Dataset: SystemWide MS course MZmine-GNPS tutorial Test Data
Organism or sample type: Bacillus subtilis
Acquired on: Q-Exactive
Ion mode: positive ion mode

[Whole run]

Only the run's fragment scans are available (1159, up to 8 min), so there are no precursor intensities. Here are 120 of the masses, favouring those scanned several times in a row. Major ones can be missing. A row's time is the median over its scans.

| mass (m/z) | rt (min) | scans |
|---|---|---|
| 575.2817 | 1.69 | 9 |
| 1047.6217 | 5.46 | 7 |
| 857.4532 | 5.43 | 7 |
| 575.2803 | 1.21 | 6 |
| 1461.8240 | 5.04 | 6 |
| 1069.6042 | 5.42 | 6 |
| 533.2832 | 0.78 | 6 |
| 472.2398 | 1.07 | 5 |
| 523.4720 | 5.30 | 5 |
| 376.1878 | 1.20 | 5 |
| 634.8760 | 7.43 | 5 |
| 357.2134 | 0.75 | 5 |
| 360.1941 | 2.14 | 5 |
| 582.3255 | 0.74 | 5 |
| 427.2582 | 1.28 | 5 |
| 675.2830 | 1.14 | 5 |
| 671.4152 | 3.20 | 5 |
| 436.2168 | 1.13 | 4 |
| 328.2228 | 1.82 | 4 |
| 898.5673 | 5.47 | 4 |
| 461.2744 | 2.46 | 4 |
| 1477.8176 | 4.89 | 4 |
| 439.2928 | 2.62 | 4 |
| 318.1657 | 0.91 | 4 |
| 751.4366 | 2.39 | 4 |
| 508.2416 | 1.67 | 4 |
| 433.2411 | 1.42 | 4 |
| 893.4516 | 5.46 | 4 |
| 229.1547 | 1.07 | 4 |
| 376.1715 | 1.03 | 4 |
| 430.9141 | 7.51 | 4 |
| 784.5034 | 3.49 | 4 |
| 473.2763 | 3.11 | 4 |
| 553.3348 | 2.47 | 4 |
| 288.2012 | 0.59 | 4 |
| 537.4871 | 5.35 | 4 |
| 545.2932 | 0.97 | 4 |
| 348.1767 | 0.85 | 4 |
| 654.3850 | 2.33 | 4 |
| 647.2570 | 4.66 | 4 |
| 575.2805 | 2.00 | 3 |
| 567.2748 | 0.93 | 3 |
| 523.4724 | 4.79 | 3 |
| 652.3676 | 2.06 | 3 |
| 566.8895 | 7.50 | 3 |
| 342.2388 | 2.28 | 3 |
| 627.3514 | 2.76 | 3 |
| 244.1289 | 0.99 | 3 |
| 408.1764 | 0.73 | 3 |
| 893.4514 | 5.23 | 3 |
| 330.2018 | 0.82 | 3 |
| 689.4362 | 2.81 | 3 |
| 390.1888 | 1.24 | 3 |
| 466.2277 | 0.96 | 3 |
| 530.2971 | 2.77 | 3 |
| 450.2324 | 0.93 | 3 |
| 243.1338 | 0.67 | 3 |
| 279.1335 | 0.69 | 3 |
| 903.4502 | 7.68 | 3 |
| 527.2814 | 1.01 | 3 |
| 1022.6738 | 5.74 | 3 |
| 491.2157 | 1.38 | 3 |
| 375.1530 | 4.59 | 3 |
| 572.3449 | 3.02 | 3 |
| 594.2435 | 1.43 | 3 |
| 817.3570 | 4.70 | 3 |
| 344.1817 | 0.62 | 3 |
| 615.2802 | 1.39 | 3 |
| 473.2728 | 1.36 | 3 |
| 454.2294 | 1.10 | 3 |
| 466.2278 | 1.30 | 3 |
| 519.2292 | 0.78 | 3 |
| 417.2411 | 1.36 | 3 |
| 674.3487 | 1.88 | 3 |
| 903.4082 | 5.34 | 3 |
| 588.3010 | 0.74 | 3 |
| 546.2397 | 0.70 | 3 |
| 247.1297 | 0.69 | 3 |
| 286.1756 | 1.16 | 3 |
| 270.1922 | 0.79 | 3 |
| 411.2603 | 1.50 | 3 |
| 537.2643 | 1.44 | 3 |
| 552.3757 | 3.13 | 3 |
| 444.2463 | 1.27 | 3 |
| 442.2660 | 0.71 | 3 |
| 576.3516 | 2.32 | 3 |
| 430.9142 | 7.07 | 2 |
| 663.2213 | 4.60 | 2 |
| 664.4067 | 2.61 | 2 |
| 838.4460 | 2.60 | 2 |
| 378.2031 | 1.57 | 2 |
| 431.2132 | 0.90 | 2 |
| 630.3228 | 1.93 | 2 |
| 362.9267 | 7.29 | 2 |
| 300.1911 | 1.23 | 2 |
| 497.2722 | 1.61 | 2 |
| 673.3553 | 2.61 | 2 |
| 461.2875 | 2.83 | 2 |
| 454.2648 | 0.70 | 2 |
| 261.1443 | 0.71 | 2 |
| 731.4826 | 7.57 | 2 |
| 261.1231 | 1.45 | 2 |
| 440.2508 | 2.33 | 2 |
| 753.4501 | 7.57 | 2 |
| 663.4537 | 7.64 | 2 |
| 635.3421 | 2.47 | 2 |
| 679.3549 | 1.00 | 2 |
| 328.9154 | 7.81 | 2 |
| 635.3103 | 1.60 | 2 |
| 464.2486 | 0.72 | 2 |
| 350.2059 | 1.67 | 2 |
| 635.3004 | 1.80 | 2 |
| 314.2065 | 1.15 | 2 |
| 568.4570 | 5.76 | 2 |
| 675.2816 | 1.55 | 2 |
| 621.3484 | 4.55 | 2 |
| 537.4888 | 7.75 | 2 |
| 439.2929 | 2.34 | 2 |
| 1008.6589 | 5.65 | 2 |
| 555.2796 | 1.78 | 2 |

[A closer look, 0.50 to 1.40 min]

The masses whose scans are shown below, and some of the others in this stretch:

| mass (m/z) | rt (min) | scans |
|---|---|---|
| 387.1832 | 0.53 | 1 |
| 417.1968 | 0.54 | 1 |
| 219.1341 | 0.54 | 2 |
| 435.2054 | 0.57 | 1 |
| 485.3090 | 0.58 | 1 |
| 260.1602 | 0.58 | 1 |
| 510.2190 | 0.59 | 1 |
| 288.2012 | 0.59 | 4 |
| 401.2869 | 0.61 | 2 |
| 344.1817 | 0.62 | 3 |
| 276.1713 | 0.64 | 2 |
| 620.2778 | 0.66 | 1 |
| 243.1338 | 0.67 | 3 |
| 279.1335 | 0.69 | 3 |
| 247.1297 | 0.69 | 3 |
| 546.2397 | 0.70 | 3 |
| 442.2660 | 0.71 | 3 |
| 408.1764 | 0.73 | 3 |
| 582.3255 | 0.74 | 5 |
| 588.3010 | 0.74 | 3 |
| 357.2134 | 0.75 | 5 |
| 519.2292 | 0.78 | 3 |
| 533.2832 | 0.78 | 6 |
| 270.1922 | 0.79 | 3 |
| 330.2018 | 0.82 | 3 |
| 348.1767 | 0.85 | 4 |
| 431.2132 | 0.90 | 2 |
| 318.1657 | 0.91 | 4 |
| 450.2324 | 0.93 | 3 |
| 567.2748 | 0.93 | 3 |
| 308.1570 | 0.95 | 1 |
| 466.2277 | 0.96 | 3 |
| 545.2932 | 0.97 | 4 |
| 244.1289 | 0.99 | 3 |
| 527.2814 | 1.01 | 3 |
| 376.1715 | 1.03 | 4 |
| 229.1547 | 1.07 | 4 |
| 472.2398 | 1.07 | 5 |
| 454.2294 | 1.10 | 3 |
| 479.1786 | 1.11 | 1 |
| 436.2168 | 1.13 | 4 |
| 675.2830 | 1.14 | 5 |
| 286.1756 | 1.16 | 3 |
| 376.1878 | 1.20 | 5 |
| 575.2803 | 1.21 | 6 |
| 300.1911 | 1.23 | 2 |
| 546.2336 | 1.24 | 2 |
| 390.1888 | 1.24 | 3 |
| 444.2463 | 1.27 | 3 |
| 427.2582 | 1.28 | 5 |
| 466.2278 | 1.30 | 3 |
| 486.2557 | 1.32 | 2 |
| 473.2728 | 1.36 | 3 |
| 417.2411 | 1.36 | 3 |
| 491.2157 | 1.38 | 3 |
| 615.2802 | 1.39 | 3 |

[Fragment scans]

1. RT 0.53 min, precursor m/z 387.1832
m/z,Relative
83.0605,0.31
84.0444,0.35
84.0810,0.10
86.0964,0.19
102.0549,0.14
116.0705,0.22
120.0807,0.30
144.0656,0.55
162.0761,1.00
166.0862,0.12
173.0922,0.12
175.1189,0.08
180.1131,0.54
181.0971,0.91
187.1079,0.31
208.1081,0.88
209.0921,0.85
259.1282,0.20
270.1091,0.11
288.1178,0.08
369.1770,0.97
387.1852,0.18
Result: Small ions: 173.0922 C7H13N2O3+, 144.0656 C6H10NO3+, 120.0807 C8H10N+, 116.0705 C5H10NO2+, 102.0549 C4H8NO2+, 86.0964 C5H12N+, 84.0810 C5H10N+, 84.0444 C4H6NO+, 83.0605 C4H7N2+. Often a marker: 120.0807 (phenylalanine immonium), 86.0964 (leucine or isoleucine immonium), 84.0444 (glutamate or glutamine fragment); isomers are possible.

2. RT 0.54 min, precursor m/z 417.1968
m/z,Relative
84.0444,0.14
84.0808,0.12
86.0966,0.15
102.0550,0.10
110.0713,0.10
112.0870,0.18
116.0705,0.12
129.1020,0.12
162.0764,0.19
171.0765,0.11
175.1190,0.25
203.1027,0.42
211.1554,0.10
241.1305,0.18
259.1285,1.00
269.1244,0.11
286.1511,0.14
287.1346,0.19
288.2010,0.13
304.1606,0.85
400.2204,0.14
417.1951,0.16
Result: Small ions: 171.0765 C7H11N2O3+, 116.0705 C5H10NO2+, 112.0870 C5H10N3+, 110.0713 C5H8N3+, 102.0550 C4H8NO2+, 86.0966 C5H12N+, 84.0808 C5H10N+, 84.0444 C4H6NO+.

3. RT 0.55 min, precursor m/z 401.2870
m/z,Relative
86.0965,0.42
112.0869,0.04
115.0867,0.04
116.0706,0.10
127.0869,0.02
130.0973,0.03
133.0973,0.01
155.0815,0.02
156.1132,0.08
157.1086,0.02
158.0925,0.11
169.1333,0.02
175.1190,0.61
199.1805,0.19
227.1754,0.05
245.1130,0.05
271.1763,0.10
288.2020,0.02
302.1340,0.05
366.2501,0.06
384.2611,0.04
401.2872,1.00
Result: [M+H]+ of C18H36N6O4: isoleucylleucylarginine, CCC(C)C(N)C(=O)NC(CC(C)C)C(=O)NC(CCCN=C(N)N)C(=O)O, or an isomer much like it. Estimated probability 0.94. Class: Polypeptides.
Peak formulas, by exact mass: 401.2872 = precursor; 384.2611 = C18H34N5O4+; 366.2501 = C18H32N5O3+; 271.1763 = C12H23N4O3+; 227.1754 = C12H23N2O2+; 199.1805 = C11H23N2O+; 175.1190 = C6H15N4O2+; 158.0925 = C6H12N3O2+; 156.1132 = C7H14N3O+; 130.0973 = C5H12N3O+; 116.0706 = C5H10NO2+; 115.0867 = C5H11N2O+; 112.0869 = C5H10N3+; 86.0965 = C5H12N+

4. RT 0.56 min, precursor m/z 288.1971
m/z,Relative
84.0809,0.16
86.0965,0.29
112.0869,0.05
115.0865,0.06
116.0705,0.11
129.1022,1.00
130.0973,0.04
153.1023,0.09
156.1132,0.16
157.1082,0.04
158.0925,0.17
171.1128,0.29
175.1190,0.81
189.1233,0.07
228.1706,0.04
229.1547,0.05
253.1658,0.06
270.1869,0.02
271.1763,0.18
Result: Small ions: 116.0705 C5H10NO2+, 86.0965 C5H12N+, 84.0809 C5H10N+. Often a marker: 86.0965 (leucine or isoleucine immonium), 84.0809 (lysine or pipecolate immonium); isomers are possible.

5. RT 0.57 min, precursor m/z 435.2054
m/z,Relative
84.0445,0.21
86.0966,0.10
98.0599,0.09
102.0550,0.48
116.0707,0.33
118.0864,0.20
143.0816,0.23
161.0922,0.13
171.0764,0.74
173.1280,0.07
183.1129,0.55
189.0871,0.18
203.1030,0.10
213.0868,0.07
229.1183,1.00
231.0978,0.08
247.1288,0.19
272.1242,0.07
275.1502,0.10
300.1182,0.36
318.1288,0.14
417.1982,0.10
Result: Small ions: 171.0764 C7H11N2O3+, 161.0922 C6H13N2O3+, 143.0816 C6H11N2O2+, 118.0864 C5H12NO2+, 116.0707 C5H10NO2+, 102.0550 C4H8NO2+, 86.0966 C5H12N+, 84.0445 C4H6NO+. Often a marker: 84.0445 (glutamate or glutamine fragment); isomers are possible.

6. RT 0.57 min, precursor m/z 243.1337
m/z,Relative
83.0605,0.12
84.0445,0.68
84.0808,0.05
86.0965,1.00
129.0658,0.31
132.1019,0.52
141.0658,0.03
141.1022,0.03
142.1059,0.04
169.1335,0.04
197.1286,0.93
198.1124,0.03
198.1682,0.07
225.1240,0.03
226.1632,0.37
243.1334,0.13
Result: The ion is C11H19N2O4+. Estimated probability 1.00. Class: Carboxylic acids and derivatives.
Peak formulas, by exact mass: 243.1334 = precursor; 197.1286 = C10H17N2O2+; 132.1019 = C6H14NO2+; 129.0658 = C5H9N2O2+; 86.0965 = C5H12N+; 84.0808 = C5H10N+; 84.0445 = C4H6NO+; 83.0605 = C4H7N2+

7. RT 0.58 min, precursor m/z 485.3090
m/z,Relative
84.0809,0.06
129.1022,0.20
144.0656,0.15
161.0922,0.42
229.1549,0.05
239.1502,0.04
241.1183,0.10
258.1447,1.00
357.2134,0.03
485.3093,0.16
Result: The ion is C22H41N6O6+. Estimated probability 0.96. Class: Carboxylic acids and derivatives.
Peak formulas, by exact mass: 485.3093 = precursor; 258.1447 = C11H20N3O4+; 241.1183 = C11H17N2O4+; 229.1549 = C11H21N2O3+; 161.0922 = C6H13N2O3+; 144.0656 = C6H10NO3+; 129.1022 = C6H13N2O+; 84.0809 = C5H10N+

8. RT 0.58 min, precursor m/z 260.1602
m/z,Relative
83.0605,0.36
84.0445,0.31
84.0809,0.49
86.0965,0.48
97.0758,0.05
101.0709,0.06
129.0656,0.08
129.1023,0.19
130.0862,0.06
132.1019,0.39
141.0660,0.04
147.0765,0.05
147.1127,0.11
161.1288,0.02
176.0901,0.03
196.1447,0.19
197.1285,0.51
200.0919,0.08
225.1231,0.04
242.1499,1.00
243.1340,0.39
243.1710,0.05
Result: Ion C11H22N3O4+, likely [M+H]+ of C11H21N3O4; structure open. Estimated probability 0.96. Class: Carboxylic acids and derivatives.
Possible structures for C11H21N3O4 [M+H]+ (probability): Gln-Ile, CCC(C)C(NC(=O)C(N)CCC(N)=O)C(=O)O, p=0.10; Gln-Leu, CC(C)CC(NC(=O)C(N)CCC(N)=O)C(=O)O, p=0.06; not listed, p=0.84
Peak formulas, by exact mass: 243.1340 = C11H19N2O4+; 242.1499 = C11H20N3O3+; 225.1231 = C11H17N2O3+; 200.0919 = C9H14NO4+; 197.1285 = C10H17N2O2+; 196.1447 = C10H18N3O+; 147.1127 = C6H15N2O2+; 147.0765 = C5H11N2O3+; 132.1019 = C6H14NO2+; 130.0862 = C6H12NO2+; 129.1023 = C6H13N2O+; 129.0656 = C5H9N2O2+; 101.0709 = C4H9N2O+; 97.0758 = C5H9N2+; 86.0965 = C5H12N+; 84.0809 = C5H10N+; 84.0445 = C4H6NO+; 83.0605 = C4H7N2+

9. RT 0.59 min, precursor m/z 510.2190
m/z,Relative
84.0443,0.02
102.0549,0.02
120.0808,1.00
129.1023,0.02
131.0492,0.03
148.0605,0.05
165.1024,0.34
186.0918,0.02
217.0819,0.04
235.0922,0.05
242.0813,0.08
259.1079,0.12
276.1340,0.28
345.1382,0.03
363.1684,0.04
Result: Ion C22H32N5O9+, likely [M+H]+ of C22H31N5O9; structure open. Estimated probability 0.99. Class: Polypeptides.
Possible structures for C22H31N5O9 [M+H]+ (probability): NC(=O)CCC(NC(=O)C(N)Cc1ccccc1)C(=O)NC(CO)C(=O)NC(CCC(=O)O)C(=O)O (in silico), p=0.22; not listed, p=0.78
Peak formulas, by exact mass: 276.1340 = C14H18N3O3+; 259.1079 = C14H15N2O3+; 242.0813 = C14H12NO3+; 235.0922 = C8H15N2O6+; 165.1024 = C9H13N2O+; 148.0605 = C5H10NO4+; 120.0808 = C8H10N+

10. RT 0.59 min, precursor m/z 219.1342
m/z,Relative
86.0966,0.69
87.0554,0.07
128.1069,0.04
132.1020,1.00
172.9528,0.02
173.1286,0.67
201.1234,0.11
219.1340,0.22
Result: [M+H]+ of Serylleucine (C9H18N2O4); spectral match. CC(C)CC(NC(=O)C(N)CO)C(=O)O Regioisomers cannot be ruled out by MS2. Compound class: Organic acids and derivatives > Carboxylic acids and derivatives.
Peak formulas, by exact mass: 219.1340 = precursor; 201.1234 = C9H17N2O3+; 173.1286 = C8H17N2O2+; 132.1020 = C6H14NO2+; 87.0554 = C3H7N2O+; 86.0966 = C5H12N+

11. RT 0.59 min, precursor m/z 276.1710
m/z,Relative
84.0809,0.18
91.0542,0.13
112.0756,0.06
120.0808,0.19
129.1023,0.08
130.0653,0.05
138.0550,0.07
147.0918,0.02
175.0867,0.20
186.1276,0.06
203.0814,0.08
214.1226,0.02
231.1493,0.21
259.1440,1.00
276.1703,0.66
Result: The ion is C15H22N3O2+. Estimated probability 0.99. Class: Carboxylic acids and derivatives.
Possible structures for C15H21N3O2 [M+H]+ (probability): 3-(4-aminobutyl)-6-benzylpiperazine-2,5-dione, NCCCCC1NC(=O)C(Cc2ccccc2)NC1=O, p=0.39; not listed, p=0.61
Peak formulas, by exact mass: 276.1703 = precursor; 259.1440 = C15H19N2O2+; 231.1493 = C14H19N2O+; 203.0814 = C11H11N2O2+; 186.1276 = C13H16N+; 175.0867 = C10H11N2O+; 138.0550 = C7H8NO2+; 130.0653 = C9H8N+; 129.1023 = C6H13N2O+; 120.0808 = C8H10N+; 112.0756 = C6H10NO+; 91.0542 = C7H7+; 84.0809 = C5H10N+

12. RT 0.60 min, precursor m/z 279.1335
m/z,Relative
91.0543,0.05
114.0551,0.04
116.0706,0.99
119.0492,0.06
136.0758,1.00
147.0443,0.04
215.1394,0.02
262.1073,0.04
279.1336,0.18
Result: [M+H]+, C14H18N2O4, NC(Cc1ccc(O)cc1)C(=O)N1CCCC1C(=O)O, tyrosyl-proline [level 2] Isomers are not excluded. Class: Organic acids and derivatives > Carboxylic acids and derivatives.
Peak formulas, by exact mass: 279.1336 = precursor; 262.1073 = C14H16NO4+; 147.0443 = C9H7O2+; 136.0758 = C8H10NO+ tyrosine immonium; 119.0492 = C8H7O+; 116.0706 = C5H10NO2+ (piece *N1CCCC1C(=O)O); 114.0551 = C5H8NO2+ (piece *N1CCCC1C(=O)O); 91.0543 = C7H7+ benzyl/tropylium

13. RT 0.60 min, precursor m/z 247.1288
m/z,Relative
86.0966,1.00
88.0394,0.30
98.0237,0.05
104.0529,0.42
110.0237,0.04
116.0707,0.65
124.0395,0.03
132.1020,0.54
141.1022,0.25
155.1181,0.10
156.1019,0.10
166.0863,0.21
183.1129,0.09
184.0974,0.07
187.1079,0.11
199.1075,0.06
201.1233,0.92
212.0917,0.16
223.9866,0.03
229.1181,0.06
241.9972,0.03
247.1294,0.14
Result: The ion is C10H19N2O5+. Estimated probability 1.00. Class: Carboxylic acids and derivatives.
Peak formulas, by exact mass: 247.1294 = precursor; 229.1181 = C10H17N2O4+; 212.0917 = C10H14NO4+; 201.1233 = C9H17N2O3+; 199.1075 = C9H15N2O3+; 187.1079 = C8H15N2O3+; 184.0974 = C9H14NO3+; 183.1129 = C9H15N2O2+; 166.0863 = C9H12NO2+; 156.1019 = C8H14NO2+; 155.1181 = C8H15N2O+; 141.1022 = C7H13N2O+; 132.1020 = C6H14NO2+; 116.0707 = C5H10NO2+; 110.0237 = C5H4NO2+; 98.0237 = C4H4NO2+; 88.0394 = C3H6NO2+; 86.0966 = C5H12N+

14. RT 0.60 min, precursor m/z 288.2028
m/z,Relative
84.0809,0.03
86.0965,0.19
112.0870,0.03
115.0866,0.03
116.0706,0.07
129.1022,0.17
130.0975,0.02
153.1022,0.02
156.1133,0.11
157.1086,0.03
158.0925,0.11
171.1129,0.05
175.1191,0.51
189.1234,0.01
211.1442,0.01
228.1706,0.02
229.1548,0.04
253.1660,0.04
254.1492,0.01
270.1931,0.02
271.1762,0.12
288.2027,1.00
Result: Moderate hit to isoleucylarginine, CCC(C)C(N)C(=O)NC(CCCN=C(N)N)C(=O)O; C12H25N5O3 as [M+H]+. The formula is firmer than the structure. Compound class: Carboxylic acids and derivatives.
Peak formulas, by exact mass: 288.2027 = precursor; 271.1762 = C12H23N4O3+; 270.1931 = C12H24N5O2+; 253.1660 = C12H21N4O2+; 229.1548 = C11H21N2O3+; 228.1706 = C11H22N3O2+; 211.1442 = C11H19N2O2+; 175.1191 = C6H15N4O2+; 158.0925 = C6H12N3O2+; 157.1086 = C6H13N4O+; 156.1133 = C7H14N3O+; 130.0975 = C5H12N3O+; 129.1022 = C6H13N2O+; 116.0706 = C5H10NO2+; 115.0866 = C5H11N2O+; 112.0870 = C5H10N3+; 86.0965 = C5H12N+; 84.0809 = C5H10N+

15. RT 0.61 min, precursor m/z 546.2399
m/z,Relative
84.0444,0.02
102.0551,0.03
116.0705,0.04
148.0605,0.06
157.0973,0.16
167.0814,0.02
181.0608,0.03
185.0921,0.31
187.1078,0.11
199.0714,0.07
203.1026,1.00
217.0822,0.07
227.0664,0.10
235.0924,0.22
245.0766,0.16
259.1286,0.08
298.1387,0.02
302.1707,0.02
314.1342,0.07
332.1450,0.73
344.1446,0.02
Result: Ion C22H36N5O11+, likely [M+H]+ of C22H35N5O11; structure open. Estimated probability 0.96.
Possible structures for C22H35N5O11 [M+H]+ (probability): CC(C)C(NC(=O)C(CC(=O)O)NC(=O)C(N)CCC(=O)O)C(=O)N1CCCC1C(=O)NC(CO)C(=O)O (in silico), p=0.09; CC(C)C(NC(=O)C(CCC(=O)O)NC(=O)C(N)CC(=O)O)C(=O)N1CCCC1C(=O)NC(CO)C(=O)O (in silico), p=0.06; not listed, p=0.85
Peak formulas, by exact mass: 332.1450 = C13H22N3O7+; 314.1342 = C13H20N3O6+; 259.1286 = C11H19N2O5+; 245.0766 = C9H13N2O6+; 235.0924 = C8H15N2O6+; 227.0664 = C9H11N2O5+; 217.0822 = C8H13N2O5+; 203.1026 = C8H15N2O4+; 199.0714 = C8H11N2O4+; 187.1078 = C8H15N2O3+; 185.0921 = C8H13N2O3+; 157.0973 = C7H13N2O2+; 148.0605 = C5H10NO4+; 116.0705 = C5H10NO2+

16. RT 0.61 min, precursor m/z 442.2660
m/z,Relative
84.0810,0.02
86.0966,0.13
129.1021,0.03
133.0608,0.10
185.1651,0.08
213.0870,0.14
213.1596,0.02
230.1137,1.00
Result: Ion C20H36N5O6+, likely [M+H]+ of C20H35N5O6; structure open. Estimated probability 0.97.
Possible structures for C20H35N5O6 [M+H]+ (probability): CCC(C)C(N)C(=O)NC(C(=O)N1CCCC1C(=O)NC(CC(N)=O)C(=O)O)C(C)C (in silico), p=0.10; CC(C)CC(N)C(=O)NC(C(=O)N1CCCC1C(=O)NC(CC(N)=O)C(=O)O)C(C)C (in silico), p=0.07; not listed, p=0.83
Peak formulas, by exact mass: 230.1137 = C9H16N3O4+; 213.0870 = C9H13N2O4+; 185.1651 = C10H21N2O+; 133.0608 = C4H9N2O3+; 86.0966 = C5H12N+

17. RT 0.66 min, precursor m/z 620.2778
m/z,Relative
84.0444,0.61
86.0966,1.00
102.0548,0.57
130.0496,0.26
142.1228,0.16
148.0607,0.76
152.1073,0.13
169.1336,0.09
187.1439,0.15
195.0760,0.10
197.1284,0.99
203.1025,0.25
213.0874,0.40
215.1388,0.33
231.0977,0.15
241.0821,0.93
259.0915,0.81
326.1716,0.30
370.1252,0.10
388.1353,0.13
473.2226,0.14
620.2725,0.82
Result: Small ions: 169.1336 C9H17N2O+, 152.1073 C9H14NO+, 142.1228 C8H16NO+, 130.0496 C5H8NO3+, 102.0548 C4H8NO2+, 86.0966 C5H12N+, 84.0444 C4H6NO+. Often a marker: 86.0966 (leucine or isoleucine immonium), 84.0444 (glutamate or glutamine fragment); isomers are possible.

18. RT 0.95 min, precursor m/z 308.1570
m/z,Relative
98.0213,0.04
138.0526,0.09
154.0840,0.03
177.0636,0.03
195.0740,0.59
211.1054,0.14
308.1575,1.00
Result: Ion C13H23N3NaO4+, likely [M+Na]+ of C13H23N3O4; structure open. Estimated probability 0.88.
Peak formulas, by exact mass: 308.1575 = precursor; 211.1054 = C8H16N2NaO3+; 195.0740 = C7H12N2NaO3+; 177.0636 = C7H10N2NaO2+; 154.0840 = C6H13NNaO2+; 138.0526 = C5H9NNaO2+; 98.0213 = C2H5NNaO2+

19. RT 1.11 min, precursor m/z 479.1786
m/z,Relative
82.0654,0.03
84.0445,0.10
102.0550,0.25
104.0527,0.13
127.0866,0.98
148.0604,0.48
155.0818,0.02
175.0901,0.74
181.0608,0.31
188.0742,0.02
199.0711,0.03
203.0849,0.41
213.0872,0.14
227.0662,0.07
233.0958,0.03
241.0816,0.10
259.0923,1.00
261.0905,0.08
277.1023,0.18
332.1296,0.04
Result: Small ions: 127.0866 C6H11N2O+, 102.0550 C4H8NO2+, 84.0445 C4H6NO+.

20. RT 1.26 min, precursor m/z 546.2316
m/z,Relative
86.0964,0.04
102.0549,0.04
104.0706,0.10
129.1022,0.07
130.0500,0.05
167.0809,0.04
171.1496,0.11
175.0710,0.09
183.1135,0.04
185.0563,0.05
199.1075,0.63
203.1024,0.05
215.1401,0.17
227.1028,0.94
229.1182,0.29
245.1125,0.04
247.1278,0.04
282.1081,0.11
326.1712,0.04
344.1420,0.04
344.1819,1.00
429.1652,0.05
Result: Small ions: 171.1496 C9H19N2O+, 129.1022 C6H13N2O+, 104.0706 C4H10NO2+. Candidate ion formulas, none certain: C23H36N3O12+ 0.10.

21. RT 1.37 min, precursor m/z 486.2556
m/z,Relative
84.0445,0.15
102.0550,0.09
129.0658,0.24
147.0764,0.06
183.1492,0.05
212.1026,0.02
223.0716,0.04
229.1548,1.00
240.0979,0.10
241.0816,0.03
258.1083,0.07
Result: The ion is C21H36N5O8+. Estimated probability 0.97.
Peak formulas, by exact mass: 258.1083 = C10H16N3O5+; 240.0979 = C10H14N3O4+; 229.1548 = C11H21N2O3+; 183.1492 = C10H19N2O+; 147.0764 = C5H11N2O3+; 129.0658 = C5H9N2O2+; 102.0550 = C4H8NO2+; 84.0445 = C4H6NO+

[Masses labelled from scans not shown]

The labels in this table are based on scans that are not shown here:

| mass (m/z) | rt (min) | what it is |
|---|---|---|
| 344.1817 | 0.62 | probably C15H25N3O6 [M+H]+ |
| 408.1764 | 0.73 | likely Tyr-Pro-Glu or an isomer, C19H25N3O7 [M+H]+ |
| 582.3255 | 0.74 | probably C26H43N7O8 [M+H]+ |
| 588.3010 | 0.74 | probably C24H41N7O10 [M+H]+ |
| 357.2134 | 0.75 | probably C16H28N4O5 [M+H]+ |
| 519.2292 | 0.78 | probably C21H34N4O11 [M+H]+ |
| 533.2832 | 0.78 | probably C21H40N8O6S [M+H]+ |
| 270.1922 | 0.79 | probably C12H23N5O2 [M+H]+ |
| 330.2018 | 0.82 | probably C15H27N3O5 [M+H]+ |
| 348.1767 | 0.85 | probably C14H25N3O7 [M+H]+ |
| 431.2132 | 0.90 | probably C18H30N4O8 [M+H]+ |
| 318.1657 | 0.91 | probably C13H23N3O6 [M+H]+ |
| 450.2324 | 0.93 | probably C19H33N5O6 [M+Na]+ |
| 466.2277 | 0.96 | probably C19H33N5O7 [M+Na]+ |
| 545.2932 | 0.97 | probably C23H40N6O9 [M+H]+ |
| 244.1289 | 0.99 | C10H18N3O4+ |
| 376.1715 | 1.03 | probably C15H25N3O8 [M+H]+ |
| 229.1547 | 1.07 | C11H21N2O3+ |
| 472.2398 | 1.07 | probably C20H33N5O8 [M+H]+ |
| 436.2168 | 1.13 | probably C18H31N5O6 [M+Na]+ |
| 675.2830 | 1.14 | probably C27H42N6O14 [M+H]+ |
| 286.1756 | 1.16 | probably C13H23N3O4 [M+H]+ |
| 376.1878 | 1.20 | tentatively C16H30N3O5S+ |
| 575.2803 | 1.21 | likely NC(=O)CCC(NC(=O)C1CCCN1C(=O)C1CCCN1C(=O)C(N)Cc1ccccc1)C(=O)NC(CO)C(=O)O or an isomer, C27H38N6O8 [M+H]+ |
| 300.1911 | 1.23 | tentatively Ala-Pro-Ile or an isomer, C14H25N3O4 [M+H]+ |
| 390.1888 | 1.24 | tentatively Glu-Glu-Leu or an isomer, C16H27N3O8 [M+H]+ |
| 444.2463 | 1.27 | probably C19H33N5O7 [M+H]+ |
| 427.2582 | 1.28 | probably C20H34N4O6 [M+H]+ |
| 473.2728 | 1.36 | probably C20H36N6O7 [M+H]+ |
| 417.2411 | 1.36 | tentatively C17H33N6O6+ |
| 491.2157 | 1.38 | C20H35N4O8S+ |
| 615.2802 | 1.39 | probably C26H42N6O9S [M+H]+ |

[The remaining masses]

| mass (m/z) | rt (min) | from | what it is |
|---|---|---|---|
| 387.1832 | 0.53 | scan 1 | no label |
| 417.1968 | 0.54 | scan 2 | no label |
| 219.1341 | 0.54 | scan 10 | putatively Serylleucine or an isomer, C9H18N2O4 [M+H]+ |
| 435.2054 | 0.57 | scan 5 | no label |
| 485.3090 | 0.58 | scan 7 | C22H41N6O6+ |
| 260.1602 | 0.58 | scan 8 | probably C11H21N3O4 [M+H]+ |
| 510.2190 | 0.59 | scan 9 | probably C22H31N5O9 [M+H]+ |
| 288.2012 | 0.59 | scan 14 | tentatively isoleucylarginine or an isomer, C12H25N5O3 [M+H]+ |
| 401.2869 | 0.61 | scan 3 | isoleucylleucylarginine or an isomer, C18H36N6O4 [M+H]+ |
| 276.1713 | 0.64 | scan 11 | C15H22N3O2+ |
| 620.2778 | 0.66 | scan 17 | no label |
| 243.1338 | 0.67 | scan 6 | C11H19N2O4+ |
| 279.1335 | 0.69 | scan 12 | putatively tyrosyl-proline, C14H18N2O4 [M+H]+ |
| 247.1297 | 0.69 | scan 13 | C10H19N2O5+ |
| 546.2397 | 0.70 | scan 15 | probably C22H35N5O11 [M+H]+ |
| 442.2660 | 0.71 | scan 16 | probably C20H35N5O6 [M+H]+ |
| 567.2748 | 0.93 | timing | probably [M+Na]+ of the molecule that gives 545.2932 (C23H40N6O9) |
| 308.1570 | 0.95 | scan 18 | probably C13H23N3O4 [M+Na]+ |
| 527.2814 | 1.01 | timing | probably [M+H-H2O]+ of the molecule that gives 545.2932 (C23H40N6O9) |
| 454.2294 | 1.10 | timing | probably [M+H-H2O]+ of the molecule that gives 472.2398 (C20H33N5O8) |
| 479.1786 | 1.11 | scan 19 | no label |
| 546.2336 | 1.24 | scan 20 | no label |
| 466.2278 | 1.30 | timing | probably [M+Na]+ of the molecule that gives 444.2463 (C19H33N5O7) |
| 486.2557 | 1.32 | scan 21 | C21H36N5O8+ |

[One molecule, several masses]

- At 0.97 min, 3 masses probably come from one molecule, C23H40N6O9: 545.2932 [M+H]+, 567.2748 [M+Na]+ and 527.2814 [M+H-H2O]+.
- At 1.07 min, 2 masses probably come from one molecule, C20H33N5O8: 472.2398 [M+H]+ and 454.2294 [M+H-H2O]+.
- At 1.27 min, 2 masses probably come from one molecule, C19H33N5O7: 444.2463 [M+H]+ and 466.2278 [M+Na]+.